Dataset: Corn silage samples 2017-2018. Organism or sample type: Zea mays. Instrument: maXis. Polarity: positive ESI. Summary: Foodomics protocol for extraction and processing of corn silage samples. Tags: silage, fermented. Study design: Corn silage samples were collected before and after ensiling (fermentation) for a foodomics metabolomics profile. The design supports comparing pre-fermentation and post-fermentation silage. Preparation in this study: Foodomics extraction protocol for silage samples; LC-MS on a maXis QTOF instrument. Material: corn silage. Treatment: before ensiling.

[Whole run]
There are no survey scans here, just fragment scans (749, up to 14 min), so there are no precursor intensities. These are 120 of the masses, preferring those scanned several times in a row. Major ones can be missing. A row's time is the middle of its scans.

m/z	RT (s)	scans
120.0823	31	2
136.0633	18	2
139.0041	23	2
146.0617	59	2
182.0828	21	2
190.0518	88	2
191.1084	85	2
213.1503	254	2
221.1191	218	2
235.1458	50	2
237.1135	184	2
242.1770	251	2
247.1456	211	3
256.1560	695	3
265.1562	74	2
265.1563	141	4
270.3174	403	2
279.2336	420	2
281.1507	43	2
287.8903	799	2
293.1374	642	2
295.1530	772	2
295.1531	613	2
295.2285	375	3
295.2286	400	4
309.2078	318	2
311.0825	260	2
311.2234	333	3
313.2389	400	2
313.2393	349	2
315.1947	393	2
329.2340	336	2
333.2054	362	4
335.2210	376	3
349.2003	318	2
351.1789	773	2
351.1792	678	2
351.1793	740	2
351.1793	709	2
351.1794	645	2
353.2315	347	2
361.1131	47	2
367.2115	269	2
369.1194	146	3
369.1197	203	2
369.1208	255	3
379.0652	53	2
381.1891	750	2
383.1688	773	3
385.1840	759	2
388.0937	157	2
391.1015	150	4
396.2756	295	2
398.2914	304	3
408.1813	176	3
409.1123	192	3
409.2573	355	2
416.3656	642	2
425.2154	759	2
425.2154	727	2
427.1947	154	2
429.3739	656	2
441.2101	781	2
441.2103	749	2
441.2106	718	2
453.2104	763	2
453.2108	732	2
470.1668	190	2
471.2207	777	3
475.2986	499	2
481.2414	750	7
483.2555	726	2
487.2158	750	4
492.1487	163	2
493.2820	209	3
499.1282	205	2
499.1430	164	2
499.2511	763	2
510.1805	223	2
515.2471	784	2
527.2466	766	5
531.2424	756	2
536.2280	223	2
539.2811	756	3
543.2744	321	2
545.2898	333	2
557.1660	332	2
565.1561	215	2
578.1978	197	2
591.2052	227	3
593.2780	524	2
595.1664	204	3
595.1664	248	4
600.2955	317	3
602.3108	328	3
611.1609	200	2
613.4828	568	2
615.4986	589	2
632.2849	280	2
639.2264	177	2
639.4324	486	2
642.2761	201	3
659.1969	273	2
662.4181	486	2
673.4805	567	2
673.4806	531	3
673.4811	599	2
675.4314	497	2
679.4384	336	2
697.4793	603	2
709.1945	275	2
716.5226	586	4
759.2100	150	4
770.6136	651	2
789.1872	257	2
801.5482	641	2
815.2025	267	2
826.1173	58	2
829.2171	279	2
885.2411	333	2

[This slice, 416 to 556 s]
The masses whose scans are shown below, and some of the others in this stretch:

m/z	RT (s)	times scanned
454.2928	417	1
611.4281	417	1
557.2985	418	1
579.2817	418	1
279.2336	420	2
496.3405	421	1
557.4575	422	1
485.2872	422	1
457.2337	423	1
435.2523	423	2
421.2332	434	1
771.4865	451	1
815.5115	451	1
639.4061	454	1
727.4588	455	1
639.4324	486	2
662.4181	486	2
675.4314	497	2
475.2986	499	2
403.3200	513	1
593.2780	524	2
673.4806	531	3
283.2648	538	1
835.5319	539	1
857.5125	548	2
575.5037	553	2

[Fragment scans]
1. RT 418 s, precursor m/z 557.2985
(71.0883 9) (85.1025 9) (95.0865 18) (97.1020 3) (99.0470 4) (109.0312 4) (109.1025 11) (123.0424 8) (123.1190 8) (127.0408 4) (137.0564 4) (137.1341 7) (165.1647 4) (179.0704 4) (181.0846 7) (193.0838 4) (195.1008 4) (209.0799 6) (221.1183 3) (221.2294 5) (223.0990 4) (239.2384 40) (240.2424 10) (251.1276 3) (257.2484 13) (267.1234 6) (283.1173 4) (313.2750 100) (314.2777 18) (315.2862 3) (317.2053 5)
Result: Tentatively the lipid SQMG 16:0 (C25H48O11S, [M+H]+).
Peak assignments:
  313.2750: C19H37O3+
  257.2484: C16H33O2+
  239.2384: C16H31O+
  221.2294: C16H29+
  165.1647: C12H21+
  137.1341: C10H17+
  123.1190: C9H15+
  109.1025: C8H13+
  95.0865: C7H11+
  85.1025: C6H13+

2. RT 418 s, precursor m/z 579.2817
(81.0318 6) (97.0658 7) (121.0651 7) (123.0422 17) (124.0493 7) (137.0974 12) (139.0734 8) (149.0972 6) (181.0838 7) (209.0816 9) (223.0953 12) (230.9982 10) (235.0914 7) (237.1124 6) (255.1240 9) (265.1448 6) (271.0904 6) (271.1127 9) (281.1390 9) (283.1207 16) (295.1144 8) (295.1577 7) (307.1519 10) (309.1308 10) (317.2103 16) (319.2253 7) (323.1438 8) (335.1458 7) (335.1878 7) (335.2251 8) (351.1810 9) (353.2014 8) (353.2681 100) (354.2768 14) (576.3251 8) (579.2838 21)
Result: Elutes with scan 1, and together they fit one molecule, C25H48O11S, as [M+H]+ there and [M+Na]+ here. Tentatively the lipid SQMG 16:0 (C25H48O11S, [M+Na]+). Another ion of the same compound would help confirm this.
Peak assignments:
  579.2838: C25H48NaO11S+ precursor
  353.2681: C19H38NaO4+
  319.2253: C18H32NaO3+
  271.0904: C9H19O7S+
  223.0953: C10H16NaO4+
  181.0838: C8H14NaO3+
  139.0734: C6H12NaO2+
  137.0974: C9H13O+
  97.0658: C6H9O+
  81.0318: C3H6NaO+

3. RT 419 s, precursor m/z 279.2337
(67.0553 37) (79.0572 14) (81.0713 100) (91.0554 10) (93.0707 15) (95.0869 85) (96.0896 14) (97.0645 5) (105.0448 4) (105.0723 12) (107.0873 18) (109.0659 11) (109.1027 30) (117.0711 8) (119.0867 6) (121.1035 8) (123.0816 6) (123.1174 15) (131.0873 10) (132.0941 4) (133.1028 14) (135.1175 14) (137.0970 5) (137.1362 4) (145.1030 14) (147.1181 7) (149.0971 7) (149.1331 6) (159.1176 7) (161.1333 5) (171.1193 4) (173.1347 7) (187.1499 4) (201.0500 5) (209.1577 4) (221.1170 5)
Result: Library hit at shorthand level: FA 18:3 | C18H30O2 | [M+H]+.
Peak assignments:
  209.1577: C13H21O2+
  161.1333: C12H17+
  149.1331: C11H17+
  149.0971: C10H13O+
  147.1181: C11H15+
  145.1030: C11H13+
  137.0970: C9H13O+
  135.1175: C10H15+
  133.1028: C10H13+
  131.0873: C10H11+
  123.1174: C9H15+
  123.0816: C8H11O+
  121.1035: C9H13+
  119.0867: C9H11+
  117.0711: C9H9+
  109.1027: C8H13+
  109.0659: C7H9O+
  107.0873: C8H11+
  105.0723: C8H9+
  97.0645: C6H9O+
  95.0869: C7H11+
  93.0707: C7H9+
  91.0554: C7H7+
  81.0713: C6H9+
  67.0553: C5H7+

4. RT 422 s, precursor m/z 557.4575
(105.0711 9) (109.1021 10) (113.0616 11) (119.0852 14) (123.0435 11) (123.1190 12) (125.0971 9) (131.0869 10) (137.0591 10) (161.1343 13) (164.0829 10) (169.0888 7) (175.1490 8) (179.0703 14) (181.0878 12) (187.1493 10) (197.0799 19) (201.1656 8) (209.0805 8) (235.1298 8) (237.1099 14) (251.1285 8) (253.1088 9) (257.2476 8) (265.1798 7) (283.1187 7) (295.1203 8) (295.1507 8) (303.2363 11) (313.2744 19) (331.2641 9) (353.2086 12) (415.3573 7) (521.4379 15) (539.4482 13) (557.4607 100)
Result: Tentatively the lipid FA 18:3 (C18H30O2, [2M+H]+). Another ion of the same compound would help confirm this.
Peak assignments:
  557.4607: C36H61O4+ precursor
  539.4482: C36H59O3+
  521.4379: C36H57O2+
  415.3573: C28H47O2+
  331.2641: C22H35O2+
  313.2744: C19H37O3+
  303.2363: C20H31O2+
  265.1798: C16H25O3+
  257.2476: C16H33O2+
  251.1285: C14H19O4+
  201.1656: C15H21+
  187.1493: C14H19+
  181.0878: C10H13O3+
  179.0703: C10H11O3+
  175.1490: C13H19+
  169.0888: C9H13O3+
  161.1343: C12H17+
  131.0869: C10H11+
  125.0971: C8H13O+
  123.1190: C9H15+
  119.0852: C9H11+
  113.0616: C6H9O2+
  109.1021: C8H13+
  105.0711: C8H9+

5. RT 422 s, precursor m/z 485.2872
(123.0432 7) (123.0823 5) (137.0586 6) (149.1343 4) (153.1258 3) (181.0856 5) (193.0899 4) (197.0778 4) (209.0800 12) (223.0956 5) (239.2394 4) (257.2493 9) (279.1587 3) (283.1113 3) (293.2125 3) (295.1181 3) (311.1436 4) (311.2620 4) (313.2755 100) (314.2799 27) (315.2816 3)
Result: Tentatively the lipid LPG 16:0 (C22H45O9P, [M+H]+).
Peak assignments:
  313.2755: C19H37O3+
  311.2620: C19H35O3+
  257.2493: C16H33O2+
  193.0899: C11H13O3+
  123.0823: C8H11O+

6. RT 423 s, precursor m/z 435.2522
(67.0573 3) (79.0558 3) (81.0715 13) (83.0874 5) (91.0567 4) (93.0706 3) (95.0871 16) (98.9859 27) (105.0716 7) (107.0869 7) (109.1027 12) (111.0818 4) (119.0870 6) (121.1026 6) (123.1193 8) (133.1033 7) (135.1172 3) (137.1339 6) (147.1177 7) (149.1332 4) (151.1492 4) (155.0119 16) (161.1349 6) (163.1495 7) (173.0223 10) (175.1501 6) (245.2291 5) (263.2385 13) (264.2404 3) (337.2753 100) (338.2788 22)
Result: Tentatively the lipid LPA 18:2 (C21H39O7P, [M+H]+). A better scan would help confirm this.
Peak assignments:
  337.2753: C21H37O3+
  263.2385: C18H31O+
  245.2291: C18H29+
  175.1501: C13H19+
  173.0223: C3H10O6P+
  163.1495: C12H19+
  161.1349: C12H17+
  155.0119: C3H8O5P+
  151.1492: C11H19+
  147.1177: C11H15+
  137.1339: C10H17+
  133.1033: C10H13+
  123.1193: C9H15+
  121.1026: C9H13+
  119.0870: C9H11+
  109.1027: C8H13+
  107.0869: C8H11+
  105.0716: C8H9+
  98.9859: H4O4P+
  95.0871: C7H11+
  83.0874: C6H11+
  81.0715: C6H9+

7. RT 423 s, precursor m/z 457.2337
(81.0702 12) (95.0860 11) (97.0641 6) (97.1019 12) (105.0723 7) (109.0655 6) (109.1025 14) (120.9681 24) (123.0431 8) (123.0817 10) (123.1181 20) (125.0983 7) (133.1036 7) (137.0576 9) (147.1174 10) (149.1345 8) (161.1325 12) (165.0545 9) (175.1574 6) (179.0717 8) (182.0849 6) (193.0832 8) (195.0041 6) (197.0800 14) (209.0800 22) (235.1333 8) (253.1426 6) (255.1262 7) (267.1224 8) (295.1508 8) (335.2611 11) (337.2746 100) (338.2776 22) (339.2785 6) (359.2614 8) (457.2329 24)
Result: Comes out with scan 6, and together they fit one molecule, C21H39O7P, as [M+H]+ there and [M+Na]+ here. Likely the lipid LPA 18:2 (C21H39O7P, [M+Na]+).
Peak assignments:
  457.2329: C21H39NaO7P+ precursor
  359.2614: C21H36NaO3+
  337.2746: C19H38NaO3+
  335.2611: C19H36NaO3+
  253.1426: C12H22NaO4+
  197.0800: C8H14NaO4+
  195.0041: C3H9NaO6P+
  149.1345: C11H17+
  137.0576: C6H10NaO2+
  133.1036: C10H13+
  125.0983: C8H13O+
  123.1181: C9H15+
  123.0817: C8H11O+
  120.9681: C2H2O4P+
  109.1025: C8H13+
  105.0723: C8H9+
  97.1019: C7H13+

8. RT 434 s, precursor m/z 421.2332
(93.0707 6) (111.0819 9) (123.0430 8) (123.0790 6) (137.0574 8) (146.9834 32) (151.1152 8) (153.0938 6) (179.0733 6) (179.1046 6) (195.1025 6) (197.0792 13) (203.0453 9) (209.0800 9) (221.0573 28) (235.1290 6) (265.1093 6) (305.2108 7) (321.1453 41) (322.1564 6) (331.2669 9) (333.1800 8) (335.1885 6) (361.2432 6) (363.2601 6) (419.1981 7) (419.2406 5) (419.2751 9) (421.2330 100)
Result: [M+Na]+ of C18H39O7P; best candidate, uncertain: Tri(butoxyethyl)phosphate, CCCCOCCOP(=O)(OCCOCCCC)OCCOCCCC. Class: Organic phosphoric acids and derivatives.
Possible structures for C18H39O7P [M+Na]+ (probability):
  0.60 Tri(butoxyethyl)phosphate, CCCCOCCOP(=O)(OCCOCCCC)OCCOCCCC
  0.40 other
Peak assignments:
  421.2330: C18H39NaO7P+ precursor
  333.1800: C14H31NaO5P+
  321.1453: C12H27NaO6P+
  203.0453: C6H13NaO4P+
  179.0733: C10H11O3+
  153.0938: C9H13O2+
  151.1152: C10H15O+
  146.9834: C2H5NaO4P+
  123.0790: C6H12NaO+
  111.0819: C7H11O+
  93.0707: C7H9+

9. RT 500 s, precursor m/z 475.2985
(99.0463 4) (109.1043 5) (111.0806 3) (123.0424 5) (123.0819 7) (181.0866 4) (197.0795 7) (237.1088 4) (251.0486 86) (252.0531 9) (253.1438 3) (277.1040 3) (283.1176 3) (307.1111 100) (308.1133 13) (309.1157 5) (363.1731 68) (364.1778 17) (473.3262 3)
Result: Likely formula C28H43O4P ([M+H]+, ion C28H44O4P+).
Peak assignments:
  363.1731: C20H28O4P+
  307.1111: C16H20O4P+
  251.0486: C12H12O4P+
  123.0819: C8H11O+
  109.1043: C8H13+

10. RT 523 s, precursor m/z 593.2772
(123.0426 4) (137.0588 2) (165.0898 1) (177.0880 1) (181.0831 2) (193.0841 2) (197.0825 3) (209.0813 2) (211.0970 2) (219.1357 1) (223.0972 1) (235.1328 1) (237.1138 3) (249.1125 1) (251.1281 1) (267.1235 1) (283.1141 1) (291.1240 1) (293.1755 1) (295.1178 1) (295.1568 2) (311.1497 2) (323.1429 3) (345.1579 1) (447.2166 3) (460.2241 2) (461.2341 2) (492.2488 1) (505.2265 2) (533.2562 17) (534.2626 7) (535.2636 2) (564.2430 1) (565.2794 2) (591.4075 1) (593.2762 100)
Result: Ion formula probably C32H42NaO9+.
Peak assignments:
  565.2794: C31H42NaO8+
  533.2562: C30H38NaO7+
  461.2341: C27H34NaO5+
  447.2166: C26H32NaO5+
  219.1357: C12H20NaO2+
  193.0841: C9H14NaO3+
  165.0898: C8H14NaO2+
  137.0588: C6H10NaO2+

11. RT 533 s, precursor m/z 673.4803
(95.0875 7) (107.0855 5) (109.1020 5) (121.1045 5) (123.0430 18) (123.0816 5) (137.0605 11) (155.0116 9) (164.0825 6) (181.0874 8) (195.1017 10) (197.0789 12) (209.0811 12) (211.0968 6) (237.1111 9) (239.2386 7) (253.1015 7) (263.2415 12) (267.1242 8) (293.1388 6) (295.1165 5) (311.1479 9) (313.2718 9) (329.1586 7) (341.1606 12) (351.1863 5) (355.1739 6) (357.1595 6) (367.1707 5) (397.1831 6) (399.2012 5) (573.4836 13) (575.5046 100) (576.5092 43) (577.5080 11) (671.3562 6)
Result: Likely the lipid PA 34:2 (C37H69O8P, [M+H]+).
Peak assignments:
  575.5046: C37H67O4+
  267.1242: C14H19O5+
  263.2415: C18H31O+
  239.2386: C16H31O+
  211.0968: C11H15O4+
  195.1017: C11H15O3+
  181.0874: C10H13O3+
  155.0116: C3H8O5P+
  137.0605: C8H9O2+
  123.0816: C8H11O+
  109.1020: C8H13+
  107.0855: C8H11+
  95.0875: C7H11+

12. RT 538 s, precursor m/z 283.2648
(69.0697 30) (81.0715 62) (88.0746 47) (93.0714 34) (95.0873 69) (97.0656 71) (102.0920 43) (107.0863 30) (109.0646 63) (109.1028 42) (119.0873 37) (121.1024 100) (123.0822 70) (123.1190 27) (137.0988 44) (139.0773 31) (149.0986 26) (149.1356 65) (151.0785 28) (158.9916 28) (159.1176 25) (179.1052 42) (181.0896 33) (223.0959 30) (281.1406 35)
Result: Ion formula probably C18H35O2+.
Peak assignments:
  149.1356: C11H17+
  137.0988: C9H13O+
  123.1190: C9H15+
  123.0822: C8H11O+
  121.1024: C9H13+
  119.0873: C9H11+
  109.1028: C8H13+
  109.0646: C7H9O+
  107.0863: C8H11+
  97.0656: C6H9O+
  95.0873: C7H11+
  93.0714: C7H9+
  81.0715: C6H9+
  69.0697: C5H9+

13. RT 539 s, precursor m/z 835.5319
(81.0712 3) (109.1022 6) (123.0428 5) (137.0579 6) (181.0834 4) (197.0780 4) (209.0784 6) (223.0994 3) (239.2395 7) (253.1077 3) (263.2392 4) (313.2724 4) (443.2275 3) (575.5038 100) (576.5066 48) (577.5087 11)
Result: Tentatively the lipid PI 34:2 (C43H79O13P, [M+H]+).
Peak assignments:
  263.2392: C18H31O+
  239.2395: C16H31O+
  109.1022: C8H13+

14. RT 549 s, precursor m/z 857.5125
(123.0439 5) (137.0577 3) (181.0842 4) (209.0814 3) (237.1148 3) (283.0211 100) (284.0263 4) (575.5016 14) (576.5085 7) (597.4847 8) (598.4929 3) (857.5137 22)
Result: Likely formula C43H79O13P ([M+Na]+, ion C43H79NaO13P+).
Peak assignments:
  181.0842: C8H14NaO3+

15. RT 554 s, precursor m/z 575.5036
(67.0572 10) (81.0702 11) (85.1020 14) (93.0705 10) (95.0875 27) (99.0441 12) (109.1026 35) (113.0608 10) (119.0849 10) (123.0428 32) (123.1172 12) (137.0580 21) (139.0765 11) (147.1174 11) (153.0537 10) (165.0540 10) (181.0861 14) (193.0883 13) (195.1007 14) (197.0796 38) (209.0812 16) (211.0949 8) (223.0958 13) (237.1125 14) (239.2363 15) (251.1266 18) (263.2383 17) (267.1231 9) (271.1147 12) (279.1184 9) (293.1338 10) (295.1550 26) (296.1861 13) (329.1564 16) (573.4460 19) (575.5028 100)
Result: By mass alone: 95.0875 C7H11+, 85.1020 C6H13+.

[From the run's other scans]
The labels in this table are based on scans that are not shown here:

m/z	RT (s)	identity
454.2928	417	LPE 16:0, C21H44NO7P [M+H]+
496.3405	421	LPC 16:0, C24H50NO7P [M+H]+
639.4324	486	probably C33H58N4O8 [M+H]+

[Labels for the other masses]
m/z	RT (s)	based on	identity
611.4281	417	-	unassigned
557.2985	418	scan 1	tentatively SQMG 16:0, C25H48O11S [M+H]+
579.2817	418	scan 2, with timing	probably [M+Na]+ of the molecule that gives 557.2985 (tentatively SQMG 16:0)
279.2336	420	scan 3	putatively FA 18:3, C18H30O2 [M+H]+
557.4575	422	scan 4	tentatively FA 18:3, C18H30O2 [2M+H]+
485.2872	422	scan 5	tentatively LPG 16:0, C22H45O9P [M+H]+
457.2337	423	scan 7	likely LPA 18:2, C21H39O7P [M+Na]+
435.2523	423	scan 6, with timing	probably [M+H]+ of the molecule that gives 457.2337 (likely LPA 18:2)
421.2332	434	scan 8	tentatively Tri(butoxyethyl)phosphate, C18H39O7P [M+Na]+, usually a lab contaminant
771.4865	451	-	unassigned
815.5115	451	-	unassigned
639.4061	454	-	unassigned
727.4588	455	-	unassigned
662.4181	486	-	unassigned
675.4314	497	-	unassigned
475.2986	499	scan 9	probably C28H43O4P [M+H]+
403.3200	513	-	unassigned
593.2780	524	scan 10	tentatively C32H42NaO9+
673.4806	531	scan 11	likely PA 34:2, C37H69O8P [M+H]+
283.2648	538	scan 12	tentatively C18H35O2+
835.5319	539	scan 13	tentatively PI 34:2, C43H79O13P [M+H]+
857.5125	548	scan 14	probably C43H79O13P [M+Na]+
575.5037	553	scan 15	unassigned

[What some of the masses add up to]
- At 418 s, 2 masses probably come from one molecule, tentatively SQMG 16:0 (C25H48O11S): 557.2985 [M+H]+ and 579.2817 [M+Na]+.
- At 423 s, 2 masses probably come from one molecule, likely LPA 18:2 (C21H39O7P): 457.2337 [M+Na]+ and 435.2523 [M+H]+.